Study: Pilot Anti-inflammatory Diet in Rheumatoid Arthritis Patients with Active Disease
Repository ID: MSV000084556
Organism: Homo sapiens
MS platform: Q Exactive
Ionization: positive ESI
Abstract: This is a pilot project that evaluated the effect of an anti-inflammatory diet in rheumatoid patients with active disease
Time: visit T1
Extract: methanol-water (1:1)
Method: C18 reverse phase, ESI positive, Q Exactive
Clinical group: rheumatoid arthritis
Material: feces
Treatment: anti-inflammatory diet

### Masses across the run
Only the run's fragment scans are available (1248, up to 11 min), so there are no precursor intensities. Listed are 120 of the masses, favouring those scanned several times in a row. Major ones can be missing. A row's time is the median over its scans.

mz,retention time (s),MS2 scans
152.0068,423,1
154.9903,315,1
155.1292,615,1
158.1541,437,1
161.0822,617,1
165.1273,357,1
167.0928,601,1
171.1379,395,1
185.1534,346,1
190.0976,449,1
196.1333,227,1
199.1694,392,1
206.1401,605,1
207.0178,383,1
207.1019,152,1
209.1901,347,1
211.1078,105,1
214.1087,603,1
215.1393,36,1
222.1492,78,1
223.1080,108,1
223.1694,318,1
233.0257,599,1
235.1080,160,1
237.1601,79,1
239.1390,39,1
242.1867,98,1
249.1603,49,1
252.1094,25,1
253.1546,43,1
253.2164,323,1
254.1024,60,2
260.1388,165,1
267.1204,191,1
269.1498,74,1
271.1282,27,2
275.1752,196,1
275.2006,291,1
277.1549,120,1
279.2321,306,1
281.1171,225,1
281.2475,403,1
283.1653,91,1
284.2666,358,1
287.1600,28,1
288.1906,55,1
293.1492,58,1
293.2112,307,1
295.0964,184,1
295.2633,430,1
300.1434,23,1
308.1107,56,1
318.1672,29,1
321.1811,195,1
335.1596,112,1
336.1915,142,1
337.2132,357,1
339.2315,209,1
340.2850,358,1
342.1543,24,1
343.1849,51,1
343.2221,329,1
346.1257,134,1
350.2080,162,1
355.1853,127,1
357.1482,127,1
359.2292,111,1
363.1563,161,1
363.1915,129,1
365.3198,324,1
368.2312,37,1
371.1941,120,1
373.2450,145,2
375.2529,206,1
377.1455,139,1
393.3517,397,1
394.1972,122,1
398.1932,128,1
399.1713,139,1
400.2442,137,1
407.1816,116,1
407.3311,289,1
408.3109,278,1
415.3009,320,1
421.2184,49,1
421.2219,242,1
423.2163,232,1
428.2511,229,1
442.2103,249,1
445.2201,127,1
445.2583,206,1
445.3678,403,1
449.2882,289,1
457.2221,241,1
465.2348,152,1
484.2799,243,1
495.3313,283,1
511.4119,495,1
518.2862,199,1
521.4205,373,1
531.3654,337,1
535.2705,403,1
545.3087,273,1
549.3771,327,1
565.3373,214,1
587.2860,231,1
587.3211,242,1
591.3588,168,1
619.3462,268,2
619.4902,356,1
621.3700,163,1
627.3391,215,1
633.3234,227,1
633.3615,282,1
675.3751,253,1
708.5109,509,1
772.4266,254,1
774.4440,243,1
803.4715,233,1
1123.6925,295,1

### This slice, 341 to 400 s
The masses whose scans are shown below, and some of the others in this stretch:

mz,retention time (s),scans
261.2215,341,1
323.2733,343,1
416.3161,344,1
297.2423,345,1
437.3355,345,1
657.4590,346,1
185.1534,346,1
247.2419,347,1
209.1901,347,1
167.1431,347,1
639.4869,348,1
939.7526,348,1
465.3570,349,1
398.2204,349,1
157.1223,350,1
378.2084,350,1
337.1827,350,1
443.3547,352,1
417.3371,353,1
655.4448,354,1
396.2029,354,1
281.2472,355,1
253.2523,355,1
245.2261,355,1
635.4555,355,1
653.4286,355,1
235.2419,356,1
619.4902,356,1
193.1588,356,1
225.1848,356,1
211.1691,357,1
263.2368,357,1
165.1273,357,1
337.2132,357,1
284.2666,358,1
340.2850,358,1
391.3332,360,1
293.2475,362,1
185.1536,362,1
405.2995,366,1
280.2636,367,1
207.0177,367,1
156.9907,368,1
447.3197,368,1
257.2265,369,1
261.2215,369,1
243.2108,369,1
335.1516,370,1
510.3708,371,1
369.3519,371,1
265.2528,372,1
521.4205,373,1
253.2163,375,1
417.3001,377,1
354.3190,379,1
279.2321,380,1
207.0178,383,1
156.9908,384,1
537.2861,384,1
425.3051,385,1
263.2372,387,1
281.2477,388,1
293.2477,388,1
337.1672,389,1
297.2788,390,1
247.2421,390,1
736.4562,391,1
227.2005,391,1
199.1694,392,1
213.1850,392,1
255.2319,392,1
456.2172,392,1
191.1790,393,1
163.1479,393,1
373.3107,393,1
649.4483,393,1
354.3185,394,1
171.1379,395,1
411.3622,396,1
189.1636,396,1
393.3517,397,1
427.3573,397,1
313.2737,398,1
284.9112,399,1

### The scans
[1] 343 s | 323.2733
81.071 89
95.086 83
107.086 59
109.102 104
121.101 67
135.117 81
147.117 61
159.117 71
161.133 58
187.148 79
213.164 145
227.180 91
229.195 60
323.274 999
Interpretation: Ion formula C24H35+; adduct and structure open.
Peak assignments:
323.274: C24H35+ (precursor)
229.195: C17H25+ (C7H10 lost)
227.180: C17H23+ (C7H12 lost)
213.164: C16H21+
187.148: C14H19+
161.133: C12H17+
159.117: C12H15+
147.117: C11H15+
135.117: C10H15+
121.101: C9H13+
109.102: C8H13+
107.086: C8H11+
95.086: C7H11+
81.071: C6H9+

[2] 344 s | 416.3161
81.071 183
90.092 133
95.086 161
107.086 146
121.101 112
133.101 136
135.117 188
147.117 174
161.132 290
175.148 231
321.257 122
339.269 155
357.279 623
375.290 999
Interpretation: Ion formula C26H42NO3+; adduct and structure open.
Peak assignments:
375.290: C24H39O3+ (C2H3N lost)
357.279: C24H37O2+ (C2H5NO lost)
339.269: C24H35O+ (C2H7NO2 lost)
175.148: C13H19+
161.132: C12H17+
147.117: C11H15+
135.117: C10H15+
133.101: C10H13+
121.101: C9H13+
107.086: C8H11+
95.086: C7H11+
90.092: C4H12NO+
81.071: C6H9+

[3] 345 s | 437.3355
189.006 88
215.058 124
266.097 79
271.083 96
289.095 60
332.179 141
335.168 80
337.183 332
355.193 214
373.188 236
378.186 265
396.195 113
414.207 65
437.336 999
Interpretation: No annotation.

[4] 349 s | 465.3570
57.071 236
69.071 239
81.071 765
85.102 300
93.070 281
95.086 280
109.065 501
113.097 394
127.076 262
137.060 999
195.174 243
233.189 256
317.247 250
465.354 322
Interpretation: Tentative composition C28H49O5+. The call may need more than this one scan.
Peak assignments:
465.354: C28H49O5+ (precursor)
195.174: C13H23O+
137.060: C8H9O2+
127.076: C7H11O2+
113.097: C7H13O+
109.065: C7H9O+
95.086: C7H11+
93.070: C7H9+
85.102: C6H13+
81.071: C6H9+
69.071: C5H9+
57.071: C4H9+

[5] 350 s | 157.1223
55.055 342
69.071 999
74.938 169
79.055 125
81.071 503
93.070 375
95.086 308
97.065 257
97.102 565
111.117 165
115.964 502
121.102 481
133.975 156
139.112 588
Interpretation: Tentatively Delta-nonalactone, CCCCC1CCCC(=O)O1 or a related isomer (C9H16O2, [M+H]+). Likely class: Lactones.
Peak assignments:
139.112: C9H15O+ (H2O lost)
121.102: C9H13+ (2 H2O lost)
111.117: C8H15+ (CH2O2 lost)
97.102: C7H13+ (C2H4O2 lost)
97.065: C6H9O+ (C3H8O lost)
95.086: C7H11+ (C2H6O2 lost)
93.070: C7H9+
81.071: C6H9+ (C3H8O2 lost)
79.055: C6H7+
69.071: C5H9+ (C4H8O2 lost)
55.055: C4H7+
Chance of each structure for C9H16O2 [M+H]+:
Delta-nonalactone, CCCCC1CCCC(=O)O1: 0.28
-Nonanolactone, CCCCCC1CCC(=O)O1: 0.14
3-Methyl-4-octanolide, CCCCC1OC(=O)CC1C: 0.05
4-Hydroxynonenal, CCCCCC(O)C=CC=O: 0.03
other: 0.50

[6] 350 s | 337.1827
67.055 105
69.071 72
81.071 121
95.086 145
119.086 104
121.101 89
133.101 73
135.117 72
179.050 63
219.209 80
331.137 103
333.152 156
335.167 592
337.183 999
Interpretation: Low-mass fragments fit 135.117 C10H15+, 133.101 C10H13+, 121.101 C9H13+, 119.086 C9H11+, 95.086 C7H11+, 81.071 C6H9+, 69.071 C5H9+, 67.055 C5H7+.

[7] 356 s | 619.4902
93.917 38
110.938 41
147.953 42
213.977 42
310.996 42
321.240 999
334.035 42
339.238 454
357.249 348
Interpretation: Tentative composition C36H68NaO6+. This ion alone may not settle the call.

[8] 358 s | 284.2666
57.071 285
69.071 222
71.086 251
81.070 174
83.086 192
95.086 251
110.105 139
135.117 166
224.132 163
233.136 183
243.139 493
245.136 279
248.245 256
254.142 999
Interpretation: Low-mass fragments fit 83.086 C6H11+, 81.070 C6H9+, 71.086 C5H11+.

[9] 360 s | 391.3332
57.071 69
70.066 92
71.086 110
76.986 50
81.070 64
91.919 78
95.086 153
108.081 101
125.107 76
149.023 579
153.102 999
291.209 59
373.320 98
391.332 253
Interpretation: Tentative composition C27H44Na+. This ion alone may not settle the call. Much of the strong signal is not assigned to this ion.

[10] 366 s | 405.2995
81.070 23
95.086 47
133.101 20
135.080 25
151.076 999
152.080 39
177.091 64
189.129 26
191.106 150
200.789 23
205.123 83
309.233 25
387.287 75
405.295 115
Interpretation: [M+H]+ of C25H40O4; probably 11'-Carboxy-gamma-chromanol, Cc1c(O)cc2c(c1C)OC(C)(CCCC(C)CCCC(C)CCC(=O)O)CC2 or a near isomer.
Peak assignments:
205.123: C13H17O2+
191.106: C12H15O2+
177.091: C11H13O2+
151.076: C9H11O2+
95.086: C7H11+

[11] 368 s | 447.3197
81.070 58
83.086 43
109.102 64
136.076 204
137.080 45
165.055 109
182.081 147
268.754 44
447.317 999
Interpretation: Low-mass fragments fit 136.076 C8H10NO+, 109.102 C8H13+, 83.086 C6H11+, 81.070 C6H9+.

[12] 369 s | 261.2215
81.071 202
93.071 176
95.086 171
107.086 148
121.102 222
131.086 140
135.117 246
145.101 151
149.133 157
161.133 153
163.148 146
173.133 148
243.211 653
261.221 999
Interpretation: Tentatively the lipid FA 18:3 (C18H30O2, [M+H-H2O]+).
Peak assignments:
261.221: C18H29O+ (precursor)
243.211: C18H27+ (H2O lost)
173.133: C13H17+ (C5H12O lost)
163.148: C12H19+ (C6H10O lost)
161.133: C12H17+
149.133: C11H17+
145.101: C11H13+
135.117: C10H15+
131.086: C10H11+
121.102: C9H13+
107.086: C8H11+
95.086: C7H11+
93.071: C7H9+
81.071: C6H9+

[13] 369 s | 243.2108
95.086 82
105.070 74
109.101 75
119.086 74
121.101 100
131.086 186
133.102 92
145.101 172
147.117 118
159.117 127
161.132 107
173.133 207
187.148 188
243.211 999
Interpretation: Elutes with scan 12, and together they fit one molecule, C18H30O2, as [M+H-H2O]+ there and [M+H-2H2O]+ here. So this ion is probably C18H27+.
Peak assignments:
243.211: C18H27+ (precursor)
187.148: C14H19+ (C4H8 lost)
173.133: C13H17+ (C5H10 lost)
161.132: C12H17+ (C6H10 lost)
159.117: C12H15+ (C6H12 lost)
147.117: C11H15+ (C7H12 lost)
145.101: C11H13+ (C7H14 lost)
133.102: C10H13+
131.086: C10H11+
121.101: C9H13+
119.086: C9H11+
109.101: C8H13+
105.070: C8H9+
95.086: C7H11+

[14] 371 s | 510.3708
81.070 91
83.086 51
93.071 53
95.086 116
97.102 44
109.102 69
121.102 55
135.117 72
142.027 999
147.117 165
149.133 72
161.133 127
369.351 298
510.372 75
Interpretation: C29H52NO4P, [M+H]+, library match (level 2). SMILES CC(C)CCCC(C)C1CCC2C3CC=C4CC(OP(=O)(O)OCCN)CCC4(C)C3CCC12C.
Peak assignments:
510.372: C29H53NO4P+ (precursor)
161.133: C12H17+
149.133: C11H17+
147.117: C11H15+
142.027: C2H9NO4P+
135.117: C10H15+
121.102: C9H13+
109.102: C8H13+
97.102: C7H13+
95.086: C7H11+
93.071: C7H9+
83.086: C6H11+
81.070: C6H9+

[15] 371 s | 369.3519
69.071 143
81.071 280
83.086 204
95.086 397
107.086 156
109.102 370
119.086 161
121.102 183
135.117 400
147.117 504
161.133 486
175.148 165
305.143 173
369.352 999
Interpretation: Ion formula C27H45+; adduct and structure open.
Peak assignments:
369.352: C27H45+ (precursor)
175.148: C13H19+
161.133: C12H17+
147.117: C11H15+
135.117: C10H15+
121.102: C9H13+
119.086: C9H11+
109.102: C8H13+
107.086: C8H11+
95.086: C7H11+
83.086: C6H11+
81.071: C6H9+
69.071: C5H9+

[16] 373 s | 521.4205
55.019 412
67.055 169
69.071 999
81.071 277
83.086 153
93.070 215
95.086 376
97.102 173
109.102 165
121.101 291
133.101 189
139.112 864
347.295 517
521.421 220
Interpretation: Ion formula C32H57O5+; adduct and structure open.
Peak assignments:
521.421: C32H57O5+ (precursor)
347.295: C23H39O2+
139.112: C9H15O+
133.101: C10H13+
121.101: C9H13+
109.102: C8H13+
97.102: C7H13+
95.086: C7H11+
93.070: C7H9+
83.086: C6H11+
81.071: C6H9+
69.071: C5H9+
67.055: C5H7+
55.019: C3H3O+

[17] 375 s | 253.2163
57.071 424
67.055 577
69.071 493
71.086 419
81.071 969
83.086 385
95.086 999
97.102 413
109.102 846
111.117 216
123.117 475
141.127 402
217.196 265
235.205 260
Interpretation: Ion formula C16H29O2+; adduct and structure open.
Peak assignments:
217.196: C16H25+ (2 H2O lost)
141.127: C9H17O+
123.117: C9H15+
111.117: C8H15+
109.102: C8H13+
97.102: C7H13+
95.086: C7H11+
83.086: C6H11+
81.071: C6H9+
71.086: C5H11+
69.071: C5H9+
67.055: C5H7+
57.071: C4H9+

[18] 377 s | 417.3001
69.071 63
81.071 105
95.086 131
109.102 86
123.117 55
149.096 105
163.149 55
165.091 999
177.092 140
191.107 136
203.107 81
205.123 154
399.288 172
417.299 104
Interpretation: Ion formula C26H41O4+; adduct and structure open.
Peak assignments:
417.299: C26H41O4+ (precursor)
205.123: C13H17O2+
203.107: C13H15O2+
191.107: C12H15O2+
177.092: C11H13O2+
165.091: C10H13O2+
163.149: C12H19+
149.096: C10H13O+
123.117: C9H15+
109.102: C8H13+
95.086: C7H11+
81.071: C6H9+
69.071: C5H9+

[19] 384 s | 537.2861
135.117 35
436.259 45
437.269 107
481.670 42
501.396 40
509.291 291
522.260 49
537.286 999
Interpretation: Tentative composition C33H37N4O3+. Likely class: Tetrapyrroles and derivatives.
Peak assignments:
537.286: C33H37N4O3+ (precursor)
509.291: C32H37N4O2+ (CO lost)
135.117: C10H15+
Chance of each structure for C33H36N4O3 [M+H]+:
C=Cc1c(C)c2[nH]c1=CC1=NC(=Cc3[nH]c4c(c3C)C(=O)OC(=O)C4C3N=C(C=2)C(C)C3CCC)C(CC)=C1C: 0.13
C=Cc1c(C)c2cc3nc(c(C)c4nc(cc5[nH]c(cc1[nH]2)c(C)c5CC)C(C)=C4)C(CCC(=O)OC=O)C3C: 0.10
C=Cc1c2[nH]c(c1C)C=C1NC(=C3CC(=O)OC(=O)c4c3[nH]c(c4C)C=c3[nH]c(c(C)c3CC)=C2)C(CC)C1C: 0.04
other: 0.73

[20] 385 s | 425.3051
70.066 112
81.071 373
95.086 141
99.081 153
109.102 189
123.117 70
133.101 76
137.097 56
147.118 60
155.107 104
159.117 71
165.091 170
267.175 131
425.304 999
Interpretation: Low-mass fragments fit 159.117 C12H15+, 147.118 C11H15+, 137.097 C9H13O+, 133.101 C10H13+, 123.117 C9H15+, 109.102 C8H13+, 99.081 C6H11O+, 95.086 C7H11+, 81.071 C6H9+, 70.066 C4H8N+.

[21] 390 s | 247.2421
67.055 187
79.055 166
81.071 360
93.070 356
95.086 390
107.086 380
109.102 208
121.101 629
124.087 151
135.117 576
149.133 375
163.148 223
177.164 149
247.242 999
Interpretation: Ion formula C18H31+; adduct and structure open.
Peak assignments:
247.242: C18H31+ (precursor)
177.164: C13H21+ (C5H10 lost)
163.148: C12H19+ (C6H12 lost)
149.133: C11H17+ (C7H14 lost)
135.117: C10H15+
121.101: C9H13+
109.102: C8H13+
107.086: C8H11+
95.086: C7H11+
93.070: C7H9+
81.071: C6H9+
79.055: C6H7+
67.055: C5H7+

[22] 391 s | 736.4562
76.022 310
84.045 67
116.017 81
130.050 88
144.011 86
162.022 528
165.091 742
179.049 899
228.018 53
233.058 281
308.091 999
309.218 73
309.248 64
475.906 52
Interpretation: Likely formula C39H65N3O8S ([M+H]+, ion C39H66N3O8S+).
Peak assignments:
309.218: C17H29N2O3+
308.091: C10H18N3O6S+
228.018: C5H10NO7S+
179.049: C5H11N2O3S+
165.091: C10H13O2+
162.022: C5H8NO3S+
144.011: C5H6NO2S+
130.050: C5H8NO3+
116.017: C4H6NOS+
84.045: C4H6NO+
76.022: C2H6NS+

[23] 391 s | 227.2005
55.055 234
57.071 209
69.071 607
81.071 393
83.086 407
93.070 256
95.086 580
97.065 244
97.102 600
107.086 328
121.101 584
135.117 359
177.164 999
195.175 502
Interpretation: Ion formula C14H27O2+; adduct and structure open.
Peak assignments:
195.175: C13H23O+ (CH4O lost)
177.164: C13H21+
121.101: C9H13+
107.086: C8H11+
97.102: C7H13+
97.065: C6H9O+
95.086: C7H11+
93.070: C7H9+
83.086: C6H11+
81.071: C6H9+
69.071: C5H9+
57.071: C4H9+
55.055: C4H7+

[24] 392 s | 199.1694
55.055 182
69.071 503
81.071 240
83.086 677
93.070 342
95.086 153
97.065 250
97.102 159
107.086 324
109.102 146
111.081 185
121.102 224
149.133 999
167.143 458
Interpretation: Ion formula C12H23O2+; adduct and structure open.
Peak assignments:
167.143: C11H19O+ (CH4O lost)
149.133: C11H17+
121.102: C9H13+
111.081: C7H11O+ (C5H12O lost)
109.102: C8H13+ (C4H10O2 lost)
107.086: C8H11+
97.102: C7H13+
97.065: C6H9O+
95.086: C7H11+
93.070: C7H9+
83.086: C6H11+
81.071: C6H9+
69.071: C5H9+
55.055: C4H7+

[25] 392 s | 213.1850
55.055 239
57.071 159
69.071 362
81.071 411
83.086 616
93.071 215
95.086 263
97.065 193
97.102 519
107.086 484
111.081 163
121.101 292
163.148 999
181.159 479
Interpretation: Ion formula C13H25O2+; adduct and structure open.
Peak assignments:
181.159: C12H21O+ (CH4O lost)
163.148: C12H19+
111.081: C7H11O+
107.086: C8H11+
97.102: C7H13+
97.065: C6H9O+
95.086: C7H11+
93.071: C7H9+
83.086: C6H11+
81.071: C6H9+
69.071: C5H9+
57.071: C4H9+
55.055: C4H7+
Chance of each structure for C13H26O3 [M+H-H2O]+:
methyl 5-hydroxydodecanoate, CCCCCCCC(O)CCCC(=O)OC: 0.07
methyl 10-hydroxydodecanoate, CCC(O)CCCCCCCCC(=O)OC: 0.05
methyl 4-hydroxydodecanoate, CCCCCCCCC(O)CCC(=O)OC: 0.03
other: 0.85

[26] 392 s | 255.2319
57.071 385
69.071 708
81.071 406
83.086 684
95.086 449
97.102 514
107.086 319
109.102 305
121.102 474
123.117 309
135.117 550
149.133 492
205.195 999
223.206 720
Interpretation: Likely formula C16H30O2 ([M+H]+, ion C16H31O2+). Likely class: Fatty Acyls.
Peak assignments:
223.206: C15H27O+ (CH4O lost)
205.195: C15H25+
135.117: C10H15+
123.117: C9H15+
121.102: C9H13+
109.102: C8H13+
107.086: C8H11+
97.102: C7H13+
95.086: C7H11+
83.086: C6H11+
81.071: C6H9+
69.071: C5H9+
57.071: C4H9+
Chance of each structure for C16H32O3 [M+H-H2O]+:
methyl 10-hydroxypentadecanoate, CCCCCC(O)CCCCCCCCC(=O)OC: 0.06
methyl 8-hydroxypentadecanoate, CCCCCCCC(O)CCCCCCC(=O)OC: 0.05
methyl 7-hydroxypentadecanoate, CCCCCCCCC(O)CCCCCC(=O)OC: 0.05
methyl 9-hydroxypentadecanoate, CCCCCCC(O)CCCCCCCC(=O)OC: 0.05
other: 0.79

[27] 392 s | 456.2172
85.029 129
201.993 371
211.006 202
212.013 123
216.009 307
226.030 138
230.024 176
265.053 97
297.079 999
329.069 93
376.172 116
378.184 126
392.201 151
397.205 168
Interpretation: Low-mass fragments fit 85.029 C4H5O2+. Ranked ion formulas (unconfirmed): C21H34N3O6S+, score 0.26.

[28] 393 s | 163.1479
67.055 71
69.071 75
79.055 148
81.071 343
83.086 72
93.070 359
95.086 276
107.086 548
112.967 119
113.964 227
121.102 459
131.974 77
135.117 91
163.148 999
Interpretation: Ion formula C12H19+; adduct and structure open.
Peak assignments:
163.148: C12H19+ (precursor)
135.117: C10H15+ (C2H4 lost)
121.102: C9H13+ (C3H6 lost)
107.086: C8H11+ (C4H8 lost)
95.086: C7H11+ (C5H8 lost)
93.070: C7H9+ (C5H10 lost)
83.086: C6H11+ (C6H8 lost)
81.071: C6H9+ (C6H10 lost)
79.055: C6H7+ (C6H12 lost)
69.071: C5H9+ (C7H10 lost)
67.055: C5H7+ (C7H12 lost)

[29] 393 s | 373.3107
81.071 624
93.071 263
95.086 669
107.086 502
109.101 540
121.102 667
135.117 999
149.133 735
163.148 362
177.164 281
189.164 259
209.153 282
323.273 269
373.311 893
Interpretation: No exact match. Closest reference: Lithocholic acid, CC(CCC(=O)O)C1CCC2C3CCC4CC(O)CCC4(C)C3CCC12C ([M+H-H2O]+ 359.2945), shifted by +14.0157 (+CH2). That gives C25H41O2+. Most simply one more CH2 (methylated form or homolog), position undetermined. The scaffold is a hypothesis.
Peak assignments:
373.311: C25H41O2+ (precursor)
323.273: C24H35+
209.153: C13H21O2+
189.164: C14H21+
177.164: C13H21+
163.148: C12H19+
149.133: C11H17+
135.117: C10H15+
121.102: C9H13+
109.101: C8H13+
107.086: C8H11+
95.086: C7H11+
93.071: C7H9+
81.071: C6H9+

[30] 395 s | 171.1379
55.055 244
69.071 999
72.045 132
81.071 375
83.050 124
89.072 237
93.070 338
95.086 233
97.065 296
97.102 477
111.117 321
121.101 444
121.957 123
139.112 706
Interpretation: Ion formula C10H19O2+; adduct and structure open.
Peak assignments:
139.112: C9H15O+ (CH4O lost)
121.101: C9H13+
111.117: C8H15+ (C2H4O2 lost)
97.102: C7H13+ (C3H6O2 lost)
97.065: C6H9O+ (C4H10O lost)
95.086: C7H11+ (C3H8O2 lost)
93.070: C7H9+
83.050: C5H7O+ (C5H12O lost)
81.071: C6H9+ (C4H10O2 lost)
69.071: C5H9+
55.055: C4H7+

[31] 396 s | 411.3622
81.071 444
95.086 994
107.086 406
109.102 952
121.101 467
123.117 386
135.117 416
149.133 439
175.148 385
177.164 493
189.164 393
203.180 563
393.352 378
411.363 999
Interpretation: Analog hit: 24(S)-hydroxycholesterol | CC(C)C(O)CCC(C)C1CCC2C3CC=C4CC(O)CCC4(C)C3CCC12C | [M+H-H2O]+ | delta +26.0157 | +C2H2. Ion formula C29H47O+. Most simply C2H2 more (two carbons and a double bond), position undetermined. Treat the relationship as a lead only.
Peak assignments:
411.363: C29H47O+ (precursor)
393.352: C29H45+ (H2O lost)
203.180: C15H23+
189.164: C14H21+
177.164: C13H21+
175.148: C13H19+
149.133: C11H17+
135.117: C10H15+
123.117: C9H15+
121.101: C9H13+
109.102: C8H13+
107.086: C8H11+
95.086: C7H11+
81.071: C6H9+

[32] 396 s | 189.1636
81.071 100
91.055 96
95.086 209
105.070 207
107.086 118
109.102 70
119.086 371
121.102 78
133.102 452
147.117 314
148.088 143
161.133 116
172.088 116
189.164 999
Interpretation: Ion formula C14H21+; adduct and structure open.
Peak assignments:
189.164: C14H21+ (precursor)
161.133: C12H17+ (C2H4 lost)
147.117: C11H15+ (C3H6 lost)
133.102: C10H13+ (C4H8 lost)
121.102: C9H13+ (C5H8 lost)
119.086: C9H11+ (C5H10 lost)
109.102: C8H13+ (C6H8 lost)
107.086: C8H11+ (C6H10 lost)
105.070: C8H9+ (C6H12 lost)
95.086: C7H11+ (C7H10 lost)
91.055: C7H7+ (C7H14 lost)
81.071: C6H9+
Chance of each structure for C14H22O [M+H-H2O]+:
C=C(C)C1CCC2(C)CCC(O)C=C2C1: 0.09
CC1=CC2(C=CC(C)O2)C(C(C)C)CC1: 0.03
7,7-dimethyl-6-methylidenetricyclo[6.2.1.01,5]undecan-3-ol, C=C1C2CC(O)CC23CCC(C3)C1(C)C: 0.03
other: 0.85

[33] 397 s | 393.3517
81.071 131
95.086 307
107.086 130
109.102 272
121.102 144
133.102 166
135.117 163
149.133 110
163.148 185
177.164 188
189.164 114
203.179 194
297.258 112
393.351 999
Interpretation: Tentative composition C29H45+.
Peak assignments:
393.351: C29H45+ (precursor)
297.258: C22H33+ (C7H12 lost)
203.179: C15H23+
189.164: C14H21+
177.164: C13H21+
163.148: C12H19+
149.133: C11H17+
135.117: C10H15+
133.102: C10H13+
121.102: C9H13+
109.102: C8H13+
107.086: C8H11+
95.086: C7H11+
81.071: C6H9+

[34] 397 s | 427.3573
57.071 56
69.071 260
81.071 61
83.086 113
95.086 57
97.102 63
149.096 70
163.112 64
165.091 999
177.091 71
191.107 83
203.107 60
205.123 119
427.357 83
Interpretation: Ion formula C29H47O2+; adduct and structure open. Likely class: Prenol lipids.
Peak assignments:
427.357: C29H47O2+ (precursor)
205.123: C13H17O2+
203.107: C13H15O2+
191.107: C12H15O2+
177.091: C11H13O2+
165.091: C10H13O2+
163.112: C11H15O+
149.096: C10H13O+
97.102: C7H13+
95.086: C7H11+
83.086: C6H11+
81.071: C6H9+
69.071: C5H9+
57.071: C4H9+

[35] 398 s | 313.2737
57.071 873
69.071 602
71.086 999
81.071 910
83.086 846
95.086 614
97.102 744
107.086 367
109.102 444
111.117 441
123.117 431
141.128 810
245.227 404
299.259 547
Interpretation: Likely formula C19H36O3 ([M+H]+, ion C19H37O3+).
Peak assignments:
299.259: C18H35O3+ (CH2 lost)
245.227: C18H29+
141.128: C9H17O+
123.117: C9H15+
111.117: C8H15+
109.102: C8H13+
107.086: C8H11+
97.102: C7H13+
95.086: C7H11+
83.086: C6H11+
81.071: C6H9+
71.086: C5H11+
69.071: C5H9+
57.071: C4H9+
Chance of each structure for C19H36O3 [M+H]+:
Methyl 10-oxooctadecanoate, CCCCCCCCC(=O)CCCCCCCCC(=O)OC: 0.27
other: 0.73

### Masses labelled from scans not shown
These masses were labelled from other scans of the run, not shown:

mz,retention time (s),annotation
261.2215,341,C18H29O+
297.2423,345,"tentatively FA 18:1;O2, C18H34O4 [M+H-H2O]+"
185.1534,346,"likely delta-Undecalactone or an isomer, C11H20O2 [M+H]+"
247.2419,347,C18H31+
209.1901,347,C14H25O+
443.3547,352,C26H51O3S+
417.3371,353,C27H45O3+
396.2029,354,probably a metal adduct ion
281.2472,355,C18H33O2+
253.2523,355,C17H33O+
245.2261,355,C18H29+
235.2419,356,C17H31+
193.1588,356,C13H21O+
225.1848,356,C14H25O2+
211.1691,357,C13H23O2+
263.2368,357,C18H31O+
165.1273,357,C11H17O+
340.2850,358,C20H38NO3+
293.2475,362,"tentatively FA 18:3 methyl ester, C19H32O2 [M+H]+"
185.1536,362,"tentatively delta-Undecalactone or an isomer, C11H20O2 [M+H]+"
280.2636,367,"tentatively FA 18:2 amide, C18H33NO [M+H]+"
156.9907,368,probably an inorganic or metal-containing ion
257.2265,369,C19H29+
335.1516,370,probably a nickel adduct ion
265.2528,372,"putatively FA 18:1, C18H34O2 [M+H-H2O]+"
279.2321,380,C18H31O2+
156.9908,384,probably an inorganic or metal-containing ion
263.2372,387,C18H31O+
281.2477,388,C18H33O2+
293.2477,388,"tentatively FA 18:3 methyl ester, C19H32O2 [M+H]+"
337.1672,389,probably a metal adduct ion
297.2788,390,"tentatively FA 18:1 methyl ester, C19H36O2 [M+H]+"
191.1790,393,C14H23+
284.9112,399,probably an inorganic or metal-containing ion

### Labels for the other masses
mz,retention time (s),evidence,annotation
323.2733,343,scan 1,C24H35+
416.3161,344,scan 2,C26H42NO3+
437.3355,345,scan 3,unlabelled
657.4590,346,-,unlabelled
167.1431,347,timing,probably [M+H-H2O]+ of the molecule that gives 185.1534 (likely delta-Undecalactone or an isomer)
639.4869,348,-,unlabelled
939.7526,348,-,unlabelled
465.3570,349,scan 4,tentatively C28H49O5+
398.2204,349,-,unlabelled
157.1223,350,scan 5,"tentatively Delta-nonalactone or an isomer, C9H16O2 [M+H]+"
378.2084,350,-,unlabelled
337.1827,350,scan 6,unlabelled
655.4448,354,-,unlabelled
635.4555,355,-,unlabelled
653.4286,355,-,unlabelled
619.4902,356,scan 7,tentatively C36H68NaO6+
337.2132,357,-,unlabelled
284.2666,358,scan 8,unlabelled
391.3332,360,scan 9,tentatively C27H44Na+ (the spectrum may be mixed)
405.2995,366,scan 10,"likely 11'-Carboxy-gamma-chromanol or an isomer, C25H40O4 [M+H]+"
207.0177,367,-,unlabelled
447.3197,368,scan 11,unlabelled
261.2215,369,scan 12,"tentatively FA 18:3, C18H30O2 [M+H-H2O]+"
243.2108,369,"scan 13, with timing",probably [M+H-2H2O]+ of the molecule that gives 261.2215 (tentatively FA 18:3)
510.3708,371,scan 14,"putatively CC(C)CCCC(C)C1CCC2C3CC=C4CC(OP(=O)(O)OCCN)CCC4(C)C3CCC12C, C29H52NO4P [M+H]+"
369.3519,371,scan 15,C27H45+
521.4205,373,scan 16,C32H57O5+
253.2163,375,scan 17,C16H29O2+
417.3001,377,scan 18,C26H41O4+
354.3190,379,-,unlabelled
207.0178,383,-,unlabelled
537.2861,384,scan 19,tentatively C33H37N4O3+
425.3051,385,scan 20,unlabelled
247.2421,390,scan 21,C18H31+
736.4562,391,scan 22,probably C39H65N3O8S [M+H]+
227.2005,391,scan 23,C14H27O2+
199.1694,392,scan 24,C12H23O2+
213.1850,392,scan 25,C13H25O2+
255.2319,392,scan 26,probably C16H30O2 [M+H]+
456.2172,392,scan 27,unlabelled
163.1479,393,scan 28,C12H19+
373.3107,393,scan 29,C25H41O2+
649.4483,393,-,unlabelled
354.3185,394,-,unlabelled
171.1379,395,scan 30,C10H19O2+
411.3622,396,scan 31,C29H47O+
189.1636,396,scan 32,C14H21+
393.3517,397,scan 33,tentatively C29H45+
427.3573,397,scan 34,C29H47O2+
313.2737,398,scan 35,probably C19H36O3 [M+H]+

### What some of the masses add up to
- At 346 s, 2 masses probably come from one molecule, likely delta-Undecalactone or an isomer (C11H20O2): 185.1534 [M+H]+ and 167.1431 [M+H-H2O]+.
- At 369 s, 2 masses probably come from one molecule, tentatively FA 18:3 (C18H30O2): 261.2215 [M+H-H2O]+ and 243.2108 [M+H-2H2O]+.